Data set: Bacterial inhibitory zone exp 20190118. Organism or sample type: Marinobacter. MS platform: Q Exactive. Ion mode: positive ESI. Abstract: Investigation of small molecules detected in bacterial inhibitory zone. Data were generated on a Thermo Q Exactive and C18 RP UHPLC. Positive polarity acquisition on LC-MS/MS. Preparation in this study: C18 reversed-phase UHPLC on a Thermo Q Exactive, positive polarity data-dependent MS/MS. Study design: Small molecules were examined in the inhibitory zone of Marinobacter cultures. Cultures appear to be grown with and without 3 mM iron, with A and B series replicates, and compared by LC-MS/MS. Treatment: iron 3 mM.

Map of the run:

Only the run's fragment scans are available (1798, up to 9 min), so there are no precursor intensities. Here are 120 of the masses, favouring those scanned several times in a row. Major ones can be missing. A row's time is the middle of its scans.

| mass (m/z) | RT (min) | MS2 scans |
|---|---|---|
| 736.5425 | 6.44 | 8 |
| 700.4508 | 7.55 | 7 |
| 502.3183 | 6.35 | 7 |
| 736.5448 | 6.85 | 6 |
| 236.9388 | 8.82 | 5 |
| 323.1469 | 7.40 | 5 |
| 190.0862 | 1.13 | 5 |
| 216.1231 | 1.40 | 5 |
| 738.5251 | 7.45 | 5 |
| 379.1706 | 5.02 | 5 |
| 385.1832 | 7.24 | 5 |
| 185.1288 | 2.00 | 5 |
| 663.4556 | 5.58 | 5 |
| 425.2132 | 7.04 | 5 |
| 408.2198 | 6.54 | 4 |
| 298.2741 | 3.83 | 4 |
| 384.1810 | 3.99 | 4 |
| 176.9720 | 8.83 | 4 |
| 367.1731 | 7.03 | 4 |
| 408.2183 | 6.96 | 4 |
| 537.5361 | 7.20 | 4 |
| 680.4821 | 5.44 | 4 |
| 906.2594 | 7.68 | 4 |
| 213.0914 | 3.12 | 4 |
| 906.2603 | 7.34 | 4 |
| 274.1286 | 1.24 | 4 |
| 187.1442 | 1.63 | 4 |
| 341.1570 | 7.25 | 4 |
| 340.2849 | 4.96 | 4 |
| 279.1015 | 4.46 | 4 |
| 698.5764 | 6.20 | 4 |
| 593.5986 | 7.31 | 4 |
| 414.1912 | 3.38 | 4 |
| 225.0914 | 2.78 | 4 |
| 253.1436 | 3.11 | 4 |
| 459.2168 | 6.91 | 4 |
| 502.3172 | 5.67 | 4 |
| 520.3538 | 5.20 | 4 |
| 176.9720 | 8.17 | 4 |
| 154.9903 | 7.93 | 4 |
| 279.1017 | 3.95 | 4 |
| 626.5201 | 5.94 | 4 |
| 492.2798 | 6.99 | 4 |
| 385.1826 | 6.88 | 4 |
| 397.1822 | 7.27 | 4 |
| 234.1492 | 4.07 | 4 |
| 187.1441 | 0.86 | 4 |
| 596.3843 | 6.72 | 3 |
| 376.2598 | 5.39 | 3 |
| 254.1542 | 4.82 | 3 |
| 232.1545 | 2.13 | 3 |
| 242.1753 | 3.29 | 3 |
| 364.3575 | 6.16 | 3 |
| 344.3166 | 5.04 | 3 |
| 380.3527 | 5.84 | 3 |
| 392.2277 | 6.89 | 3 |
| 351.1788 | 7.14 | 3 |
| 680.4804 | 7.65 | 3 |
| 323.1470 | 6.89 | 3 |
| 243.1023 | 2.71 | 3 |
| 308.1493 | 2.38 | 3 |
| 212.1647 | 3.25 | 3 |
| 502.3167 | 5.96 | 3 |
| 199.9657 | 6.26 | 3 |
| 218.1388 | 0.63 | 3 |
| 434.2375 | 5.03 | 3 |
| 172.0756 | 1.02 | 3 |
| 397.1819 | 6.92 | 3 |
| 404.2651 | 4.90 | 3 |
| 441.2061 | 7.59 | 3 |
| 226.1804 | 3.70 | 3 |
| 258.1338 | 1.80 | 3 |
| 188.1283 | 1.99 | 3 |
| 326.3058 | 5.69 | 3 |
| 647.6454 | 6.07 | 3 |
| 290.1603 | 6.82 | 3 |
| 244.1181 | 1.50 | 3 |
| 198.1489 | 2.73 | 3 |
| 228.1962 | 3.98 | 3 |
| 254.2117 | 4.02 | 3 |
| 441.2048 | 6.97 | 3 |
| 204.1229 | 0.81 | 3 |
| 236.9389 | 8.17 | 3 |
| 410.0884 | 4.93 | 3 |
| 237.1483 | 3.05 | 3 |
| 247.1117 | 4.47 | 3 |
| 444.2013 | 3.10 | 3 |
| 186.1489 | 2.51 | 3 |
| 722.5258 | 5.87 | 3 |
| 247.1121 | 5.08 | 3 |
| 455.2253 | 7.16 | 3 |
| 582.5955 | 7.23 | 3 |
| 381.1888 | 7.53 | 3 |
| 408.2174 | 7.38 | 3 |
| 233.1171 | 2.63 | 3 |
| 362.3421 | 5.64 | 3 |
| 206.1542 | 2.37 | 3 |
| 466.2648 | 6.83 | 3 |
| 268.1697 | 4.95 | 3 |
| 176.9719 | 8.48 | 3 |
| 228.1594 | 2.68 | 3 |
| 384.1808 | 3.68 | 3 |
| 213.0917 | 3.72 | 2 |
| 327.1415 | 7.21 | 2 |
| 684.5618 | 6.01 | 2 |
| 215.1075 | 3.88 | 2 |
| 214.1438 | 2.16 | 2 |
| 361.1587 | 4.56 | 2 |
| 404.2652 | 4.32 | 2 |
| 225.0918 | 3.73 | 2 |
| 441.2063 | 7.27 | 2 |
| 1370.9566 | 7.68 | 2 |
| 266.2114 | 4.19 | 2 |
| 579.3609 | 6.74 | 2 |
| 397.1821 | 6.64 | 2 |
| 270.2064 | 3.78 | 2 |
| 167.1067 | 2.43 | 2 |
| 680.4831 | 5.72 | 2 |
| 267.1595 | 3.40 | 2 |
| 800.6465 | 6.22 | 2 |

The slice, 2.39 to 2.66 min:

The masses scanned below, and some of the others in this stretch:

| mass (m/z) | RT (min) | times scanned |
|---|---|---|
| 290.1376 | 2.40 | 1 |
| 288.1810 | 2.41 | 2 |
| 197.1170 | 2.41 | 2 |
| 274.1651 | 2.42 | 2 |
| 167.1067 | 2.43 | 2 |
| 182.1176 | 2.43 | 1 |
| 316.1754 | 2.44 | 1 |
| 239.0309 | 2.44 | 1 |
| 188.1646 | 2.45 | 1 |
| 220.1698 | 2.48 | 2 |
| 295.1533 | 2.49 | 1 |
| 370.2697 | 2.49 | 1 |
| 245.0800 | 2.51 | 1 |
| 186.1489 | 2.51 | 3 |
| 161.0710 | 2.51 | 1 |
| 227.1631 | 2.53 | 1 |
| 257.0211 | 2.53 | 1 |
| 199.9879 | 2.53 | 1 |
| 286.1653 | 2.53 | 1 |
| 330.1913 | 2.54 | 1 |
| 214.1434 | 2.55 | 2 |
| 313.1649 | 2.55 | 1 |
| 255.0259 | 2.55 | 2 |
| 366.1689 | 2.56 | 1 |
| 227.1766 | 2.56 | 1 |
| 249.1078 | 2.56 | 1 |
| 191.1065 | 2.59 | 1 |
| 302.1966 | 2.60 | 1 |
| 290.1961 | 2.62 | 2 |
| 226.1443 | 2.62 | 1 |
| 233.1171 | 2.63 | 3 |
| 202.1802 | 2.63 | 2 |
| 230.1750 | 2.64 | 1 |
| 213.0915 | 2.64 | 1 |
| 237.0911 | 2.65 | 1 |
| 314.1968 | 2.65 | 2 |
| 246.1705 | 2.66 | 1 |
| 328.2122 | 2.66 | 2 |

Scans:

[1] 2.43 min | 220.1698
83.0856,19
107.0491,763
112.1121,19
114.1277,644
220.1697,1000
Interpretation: Tentatively 2-[[cyclohexyl(methyl)amino]methyl]phenol, CN(Cc1ccccc1O)C1CCCCC1 (C14H21NO, [M+H]+).
Chance of each structure for C14H21NO [M+H]+: 2-[[cyclohexyl(methyl)amino]methyl]phenol, CN(Cc1ccccc1O)C1CCCCC1: 0.60 | something else: 0.40
Peaks: 220.1697: C14H22NO+ precursor | 114.1277: C7H16N+ (C7H6O lost) | 107.0491: C7H7O+ (C7H15N lost)

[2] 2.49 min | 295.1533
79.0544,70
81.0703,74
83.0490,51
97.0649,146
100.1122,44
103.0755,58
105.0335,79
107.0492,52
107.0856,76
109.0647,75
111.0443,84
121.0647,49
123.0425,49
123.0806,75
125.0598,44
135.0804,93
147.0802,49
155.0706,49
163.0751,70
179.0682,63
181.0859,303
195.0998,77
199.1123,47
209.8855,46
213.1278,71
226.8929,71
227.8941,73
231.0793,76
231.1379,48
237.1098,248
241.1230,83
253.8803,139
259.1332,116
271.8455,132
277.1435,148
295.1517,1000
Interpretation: Precursor loses H2O to 277.1435, 2 H2O to 259.1332, CH2O2 + H2O to 231.1379. Fragments with one fitting formula: 155.0706 C8H11O3+, 125.0598 C7H9O2+, 111.0443 C6H7O2+, 107.0856 C8H11+, 103.0755 C5H11O2+, 100.1122 C6H14N+, 97.0649 C6H9O+, 81.0703 C6H9+, 79.0544 C6H7+. No formula scored well. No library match.

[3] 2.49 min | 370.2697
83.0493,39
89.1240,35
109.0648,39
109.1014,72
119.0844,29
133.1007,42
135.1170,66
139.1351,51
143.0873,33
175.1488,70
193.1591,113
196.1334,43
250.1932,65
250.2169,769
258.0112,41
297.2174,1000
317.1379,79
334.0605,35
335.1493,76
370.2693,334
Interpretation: Likely formula C19H35N3O4 ([M+H]+, ion C19H36N3O4+).
Peaks: 370.2693: C19H36N3O4+ precursor | 297.2174: C16H29N2O3+ (C3H7NO lost) | 250.2169: C16H28NO+ (C3H8N2O3 lost) | 196.1334: C11H18NO2+ (C8H18N2O2 lost) | 193.1591: C13H21O+ (C6H15N3O3 lost) | 175.1488: C13H19+ (C6H17N3O4 lost) | 135.1170: C10H15+ | 133.1007: C10H13+ | 109.1014: C8H13+

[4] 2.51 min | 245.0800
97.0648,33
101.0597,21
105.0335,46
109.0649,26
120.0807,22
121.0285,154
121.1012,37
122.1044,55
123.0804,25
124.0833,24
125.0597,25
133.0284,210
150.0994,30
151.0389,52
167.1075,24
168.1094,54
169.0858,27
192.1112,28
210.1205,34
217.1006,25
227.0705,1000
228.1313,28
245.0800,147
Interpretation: Likely formula C14H12O4 ([M+H]+, ion C14H13O4+).
Peaks: 245.0800: C14H13O4+ precursor | 227.0705: C14H11O3+ (H2O lost) | 151.0389: C8H7O3+ (C6H6O lost) | 133.0284: C8H5O2+ (C6H8O2 lost) | 121.0285: C7H5O2+ (C7H8O2 lost) | 105.0335: C7H5O+ (C7H8O3 lost)

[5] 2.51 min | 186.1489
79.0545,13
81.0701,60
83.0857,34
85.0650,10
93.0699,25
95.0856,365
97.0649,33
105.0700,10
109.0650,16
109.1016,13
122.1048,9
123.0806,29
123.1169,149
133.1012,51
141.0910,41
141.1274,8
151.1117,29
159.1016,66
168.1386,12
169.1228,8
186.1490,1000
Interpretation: Ion formula C10H20NO2+; adduct and structure open.
Chance of each structure: Atagabalin, CC1CC(CN)(CC(=O)O)CC1C as [M+H]+: 0.15 | Geranic acid, CC(C)=CCCC(C)=CC(=O)O as [M+NH4]+: 0.04 | something else: 0.81
Peaks: 186.1490: C10H20NO2+ precursor | 151.1117: C10H15O+ (H2O + NH3 lost) | 141.0910: C8H13O2+ (C2H7N lost) | 133.1012: C10H13+ (2 H2O + NH3 lost) | 123.1169: C9H15+ (CH5NO2 lost) | 109.0650: C7H9O+ | 97.0649: C6H9O+ (C4H11NO lost) | 95.0856: C7H11+ (C3H9NO2 lost) | 93.0699: C7H9+ | 83.0857: C6H11+ (C4H9NO2 lost) | 81.0701: C6H9+ (C4H11NO2 lost)

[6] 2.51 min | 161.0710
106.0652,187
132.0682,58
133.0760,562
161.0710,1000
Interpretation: Likely formula C9H8N2O ([M+H]+, ion C9H9N2O+).
Chance of each structure for C9H8N2O [M+H]+: N-(1H-indol-3-yl)formamide, O=CNc1c[nH]c2ccccc12: 0.20 | 4-(1,3-oxazol-5-yl)aniline, Nc1ccc(-c2cnco2)cc1: 0.04 | something else: 0.76
Peaks: 161.0710: C9H9N2O+ precursor | 133.0760: C8H9N2+ (CO lost) | 132.0682: C8H8N2+• | 106.0652: C7H8N+ (C2HNO lost)

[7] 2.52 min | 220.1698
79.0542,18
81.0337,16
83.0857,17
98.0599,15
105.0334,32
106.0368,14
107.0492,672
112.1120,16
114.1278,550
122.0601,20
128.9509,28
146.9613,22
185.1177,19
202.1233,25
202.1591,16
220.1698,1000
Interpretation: Tentatively 2-[[cyclohexyl(methyl)amino]methyl]phenol, CN(Cc1ccccc1O)C1CCCCC1 (C14H21NO, [M+H]+).
Chance of each structure for C14H21NO [M+H]+: 2-[[cyclohexyl(methyl)amino]methyl]phenol, CN(Cc1ccccc1O)C1CCCCC1: 0.59 | something else: 0.41
Peaks: 220.1698: C14H22NO+ precursor | 114.1278: C7H16N+ (C7H6O lost) | 107.0492: C7H7O+ (C7H15N lost) | 105.0334: C7H5O+ (C7H17N lost)

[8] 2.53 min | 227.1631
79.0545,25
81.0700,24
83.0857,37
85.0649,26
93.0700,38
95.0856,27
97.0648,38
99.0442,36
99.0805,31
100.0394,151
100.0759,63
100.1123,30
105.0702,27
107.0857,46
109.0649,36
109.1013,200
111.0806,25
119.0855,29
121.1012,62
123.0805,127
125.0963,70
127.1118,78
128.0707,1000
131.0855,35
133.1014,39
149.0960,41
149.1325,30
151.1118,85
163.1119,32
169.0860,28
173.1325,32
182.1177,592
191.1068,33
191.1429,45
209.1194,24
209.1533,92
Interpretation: Ion formula C13H23O3+; adduct and structure open. A better scan would help confirm this. Much of the strong signal is not assigned to this ion.

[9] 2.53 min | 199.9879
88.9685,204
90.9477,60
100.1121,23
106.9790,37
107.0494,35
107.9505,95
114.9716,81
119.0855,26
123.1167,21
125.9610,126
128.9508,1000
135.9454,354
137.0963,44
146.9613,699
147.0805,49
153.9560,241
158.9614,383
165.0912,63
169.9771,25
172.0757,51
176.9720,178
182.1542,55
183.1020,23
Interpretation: Likely inorganic or metal-containing ion.

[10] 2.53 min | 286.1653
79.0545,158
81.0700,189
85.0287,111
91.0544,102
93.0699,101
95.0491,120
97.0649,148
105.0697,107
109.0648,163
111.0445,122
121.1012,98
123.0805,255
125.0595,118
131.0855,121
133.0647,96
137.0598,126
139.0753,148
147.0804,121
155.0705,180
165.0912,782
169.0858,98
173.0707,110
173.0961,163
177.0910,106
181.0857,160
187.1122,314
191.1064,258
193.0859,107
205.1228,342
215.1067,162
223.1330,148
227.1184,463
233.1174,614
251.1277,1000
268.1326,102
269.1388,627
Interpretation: Likely formula C14H20O5 ([M+NH4]+, ion C14H24NO5+).
Peaks: 269.1388: C14H21O5+ (NH3 lost) | 251.1277: C14H19O4+ (H2O + NH3 lost) | 233.1174: C14H17O3+ (2 H2O + NH3 lost) | 223.1330: C13H19O3+ (CH5NO2 lost) | 215.1067: C14H15O2+ | 205.1228: C13H17O2+ | 193.0859: C11H13O3+ | 191.1064: C12H15O2+ | 187.1122: C13H15O+ | 181.0857: C10H13O3+ (C4H11NO2 lost) | 177.0910: C11H13O2+ | 173.0961: C12H13O+ | 169.0858: C9H13O3+ (C5H11NO2 lost) | 165.0912: C10H13O2+ (C4H11NO3 lost) | 155.0705: C8H11O3+ (C6H13NO2 lost) | 147.0804: C10H11O+ | 139.0753: C8H11O2+ (C6H13NO3 lost) | 137.0598: C8H9O2+ (C6H15NO3 lost) | 133.0647: C9H9O+ | 131.0855: C10H11+ | 125.0595: C7H9O2+ (C7H15NO3 lost) | 121.1012: C9H13+ (C5H11NO5 lost) | 111.0445: C6H7O2+ (C8H17NO3 lost) | 109.0648: C7H9O+ (C7H15NO4 lost) | 105.0697: C8H9+ (C6H15NO5 lost) | 97.0649: C6H9O+ (C8H15NO4 lost) | 95.0491: C6H7O+ (C8H17NO4 lost) | 93.0699: C7H9+ (C7H15NO5 lost) | 91.0544: C7H7+ (C7H17NO5 lost) | 85.0287: C4H5O2+ | 81.0700: C6H9+ | 79.0545: C6H7+

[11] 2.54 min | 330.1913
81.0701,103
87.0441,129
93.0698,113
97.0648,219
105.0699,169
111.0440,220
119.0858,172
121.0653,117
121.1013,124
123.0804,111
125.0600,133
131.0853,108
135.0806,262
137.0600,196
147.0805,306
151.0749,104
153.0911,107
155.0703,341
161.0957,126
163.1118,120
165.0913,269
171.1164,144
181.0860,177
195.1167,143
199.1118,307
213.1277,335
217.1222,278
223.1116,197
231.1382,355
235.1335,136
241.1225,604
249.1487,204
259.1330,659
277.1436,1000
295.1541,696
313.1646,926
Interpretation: Likely formula C16H24O6 ([M+NH4]+, ion C16H28NO6+).
Peaks: 313.1646: C16H25O6+ (NH3 lost) | 295.1541: C16H23O5+ (H2O + NH3 lost) | 277.1436: C16H21O4+ (2 H2O + NH3 lost) | 259.1330: C16H19O3+ | 249.1487: C15H21O3+ | 241.1225: C16H17O2+ | 235.1335: C14H19O3+ | 231.1382: C15H19O2+ | 217.1222: C14H17O2+ | 213.1277: C15H17O+ | 199.1118: C14H15O+ | 195.1167: C15H15+ | 181.0860: C10H13O3+ (C6H15NO3 lost) | 171.1164: C13H15+ | 165.0913: C10H13O2+ (C6H15NO4 lost) | 163.1118: C11H15O+ (C5H13NO5 lost) | 161.0957: C11H13O+ | 155.0703: C8H11O3+ (C8H17NO3 lost) | 153.0911: C9H13O2+ (C7H15NO4 lost) | 151.0749: C9H11O2+ (C7H17NO4 lost) | 147.0805: C10H11O+ | 137.0600: C8H9O2+ (C8H19NO4 lost) | 135.0806: C9H11O+ (C7H17NO5 lost) | 131.0853: C10H11+ | 125.0600: C7H9O2+ | 121.1013: C9H13+ | 121.0653: C8H9O+ | 119.0858: C9H11+ | 111.0440: C6H7O2+ | 105.0699: C8H9+ | 97.0648: C6H9O+ | 93.0698: C7H9+ | 87.0441: C4H7O2+ | 81.0701: C6H9+

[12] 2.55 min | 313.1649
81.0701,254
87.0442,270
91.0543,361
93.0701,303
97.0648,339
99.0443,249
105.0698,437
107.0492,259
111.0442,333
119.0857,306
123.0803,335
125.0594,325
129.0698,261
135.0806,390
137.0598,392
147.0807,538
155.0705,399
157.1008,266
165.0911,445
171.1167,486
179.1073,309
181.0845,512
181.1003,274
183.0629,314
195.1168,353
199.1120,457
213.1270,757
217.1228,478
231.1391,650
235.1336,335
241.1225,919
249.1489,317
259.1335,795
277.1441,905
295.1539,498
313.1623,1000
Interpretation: Appears at about the same time as scan 11, and together they fit one molecule, C16H24O6, as [M+NH4]+ there and [M+H]+ here. That would make the ion C16H25O6+.
Peaks: 313.1623: C16H25O6+ precursor | 295.1539: C16H23O5+ (H2O lost) | 277.1441: C16H21O4+ (2 H2O lost) | 259.1335: C16H19O3+ (3 H2O lost) | 249.1489: C15H21O3+ (CH2O2 + H2O lost) | 241.1225: C16H17O2+ | 235.1336: C14H19O3+ (C2H6O3 lost) | 231.1391: C15H19O2+ | 217.1228: C14H17O2+ | 213.1270: C15H17O+ | 199.1120: C14H15O+ | 195.1168: C15H15+ | 181.1003: C14H13+ | 179.1073: C11H15O2+ (C5H10O4 lost) | 171.1167: C13H15+ | 165.0911: C10H13O2+ (C6H12O4 lost) | 157.1008: C12H13+ | 155.0705: C8H11O3+ (C8H14O3 lost) | 147.0807: C10H11O+ (C6H14O5 lost) | 137.0598: C8H9O2+ (C8H16O4 lost) | 135.0806: C9H11O+ (C7H14O5 lost) | 129.0698: C10H9+ | 125.0594: C7H9O2+ (C9H16O4 lost) | 119.0857: C9H11+ (C7H14O6 lost) | 111.0442: C6H7O2+ | 107.0492: C7H7O+ | 105.0698: C8H9+ | 99.0443: C5H7O2+ | 97.0648: C6H9O+ | 93.0701: C7H9+ | 91.0543: C7H7+ | 87.0442: C4H7O2+ | 81.0701: C6H9+

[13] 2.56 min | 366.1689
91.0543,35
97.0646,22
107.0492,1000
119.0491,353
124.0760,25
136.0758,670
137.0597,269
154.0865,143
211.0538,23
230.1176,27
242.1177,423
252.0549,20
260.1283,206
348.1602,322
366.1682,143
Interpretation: Ion formula C22H24NO4+; adduct and structure open.
Peaks: 366.1682: C22H24NO4+ precursor | 348.1602: C22H22NO3+ (H2O lost) | 260.1283: C15H18NO3+ (C7H6O lost) | 242.1177: C15H16NO2+ (C7H8O2 lost) | 154.0865: C8H12NO2+ | 137.0597: C8H9O2+ | 136.0758: C8H10NO+ | 119.0491: C8H7O+ | 107.0492: C7H7O+

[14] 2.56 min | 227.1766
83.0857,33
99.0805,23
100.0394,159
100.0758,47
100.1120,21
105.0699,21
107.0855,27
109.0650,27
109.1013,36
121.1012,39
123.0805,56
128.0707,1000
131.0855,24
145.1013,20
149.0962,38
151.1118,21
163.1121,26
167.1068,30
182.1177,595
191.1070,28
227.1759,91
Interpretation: Likely formula C12H22N2O2 ([M+H]+, ion C12H23N2O2+).
Peaks: 227.1759: C12H23N2O2+ precursor | 182.1177: C10H16NO2+ (C2H7N lost) | 128.0707: C6H10NO2+ (C6H13N lost) | 100.0758: C5H10NO+ (C7H13NO lost) | 100.0394: C4H6NO2+ (C8H17N lost)

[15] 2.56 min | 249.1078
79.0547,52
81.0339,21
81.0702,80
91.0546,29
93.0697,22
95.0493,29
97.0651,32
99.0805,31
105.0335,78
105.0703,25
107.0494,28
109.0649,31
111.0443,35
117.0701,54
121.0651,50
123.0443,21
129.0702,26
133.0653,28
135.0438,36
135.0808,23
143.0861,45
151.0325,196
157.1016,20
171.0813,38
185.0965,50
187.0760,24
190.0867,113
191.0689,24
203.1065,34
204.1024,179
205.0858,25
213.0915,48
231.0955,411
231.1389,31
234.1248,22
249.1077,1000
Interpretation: Fragments with one fitting formula: 143.0861 C11H11+, 135.0808 C9H11O+, 129.0702 C10H9+, 121.0651 C8H9O+, 117.0701 C9H9+, 111.0443 C6H7O2+, 107.0494 C7H7O+, 105.0703 C8H9+, 97.0651 C6H9O+, 95.0493 C6H7O+, 93.0697 C7H9+, 91.0546 C7H7+, 81.0702 C6H9+, 81.0339 C5H5O+, 79.0547 C6H7+. No formula scored well. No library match.

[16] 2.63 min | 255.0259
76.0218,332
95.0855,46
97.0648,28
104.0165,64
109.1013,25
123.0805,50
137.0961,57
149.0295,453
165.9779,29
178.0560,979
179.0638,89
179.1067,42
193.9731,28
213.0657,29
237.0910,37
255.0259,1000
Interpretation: Tentative composition C10H11N2O2S2+.
Peaks: 255.0259: C10H11N2O2S2+ precursor | 179.0638: C9H11N2S+ (CO2S lost) | 178.0560: C9H10N2S+• | 149.0295: C8H7NS+• | 104.0165: C3H6NOS+ (C7H5NOS lost) | 95.0855: C7H11+ (C3N2O2S2 lost) | 76.0218: C2H6NS+ (C8H5NO2S lost)

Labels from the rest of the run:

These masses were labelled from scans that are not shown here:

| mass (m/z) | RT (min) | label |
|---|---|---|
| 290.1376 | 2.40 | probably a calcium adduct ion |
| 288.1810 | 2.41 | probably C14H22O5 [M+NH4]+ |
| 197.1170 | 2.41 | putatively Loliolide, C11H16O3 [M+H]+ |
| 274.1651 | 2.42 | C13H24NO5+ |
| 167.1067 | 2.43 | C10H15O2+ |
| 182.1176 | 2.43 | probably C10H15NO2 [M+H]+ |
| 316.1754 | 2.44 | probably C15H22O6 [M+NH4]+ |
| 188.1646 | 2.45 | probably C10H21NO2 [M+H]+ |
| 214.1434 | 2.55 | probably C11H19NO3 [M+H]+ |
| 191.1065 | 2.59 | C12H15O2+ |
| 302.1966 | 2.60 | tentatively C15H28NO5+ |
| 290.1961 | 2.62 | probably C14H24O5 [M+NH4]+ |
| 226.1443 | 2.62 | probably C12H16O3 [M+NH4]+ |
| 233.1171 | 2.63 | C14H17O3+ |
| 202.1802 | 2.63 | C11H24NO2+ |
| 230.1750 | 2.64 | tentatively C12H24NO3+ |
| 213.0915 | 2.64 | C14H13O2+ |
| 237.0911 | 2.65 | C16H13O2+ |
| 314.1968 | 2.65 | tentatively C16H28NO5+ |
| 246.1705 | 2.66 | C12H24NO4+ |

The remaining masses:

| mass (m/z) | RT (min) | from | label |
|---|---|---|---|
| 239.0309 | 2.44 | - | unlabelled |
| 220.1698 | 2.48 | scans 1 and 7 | tentatively 2-[[cyclohexyl(methyl)amino]methyl]phenol, C14H21NO [M+H]+ |
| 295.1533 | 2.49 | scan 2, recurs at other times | unlabelled (perhaps background, or a peak's tail) |
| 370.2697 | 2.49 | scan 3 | probably C19H35N3O4 [M+H]+ |
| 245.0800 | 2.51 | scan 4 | probably C14H12O4 [M+H]+ |
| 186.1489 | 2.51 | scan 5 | C10H20NO2+ |
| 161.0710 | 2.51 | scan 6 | probably C9H8N2O [M+H]+ |
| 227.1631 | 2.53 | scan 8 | probably C13H23O3+ (the spectrum may be mixed) |
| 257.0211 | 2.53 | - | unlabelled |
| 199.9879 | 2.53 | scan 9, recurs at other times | probably an inorganic or metal-containing ion (perhaps background, or a peak's tail) |
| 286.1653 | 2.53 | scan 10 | probably C14H20O5 [M+NH4]+ |
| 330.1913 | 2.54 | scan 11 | probably C16H24O6 [M+NH4]+ |
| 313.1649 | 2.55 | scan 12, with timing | probably [M+H]+ of the molecule that gives 330.1913 (C16H24O6) |
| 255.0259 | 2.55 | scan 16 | tentatively C10H11N2O2S2+ |
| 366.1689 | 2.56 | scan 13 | C22H24NO4+ |
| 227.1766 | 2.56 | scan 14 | probably C12H22N2O2 [M+H]+ |
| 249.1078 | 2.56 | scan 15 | unlabelled |
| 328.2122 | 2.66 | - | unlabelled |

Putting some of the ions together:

- At 2.54 min, 2 masses probably come from one molecule, C16H24O6: 330.1913 [M+NH4]+ and 313.1649 [M+H]+.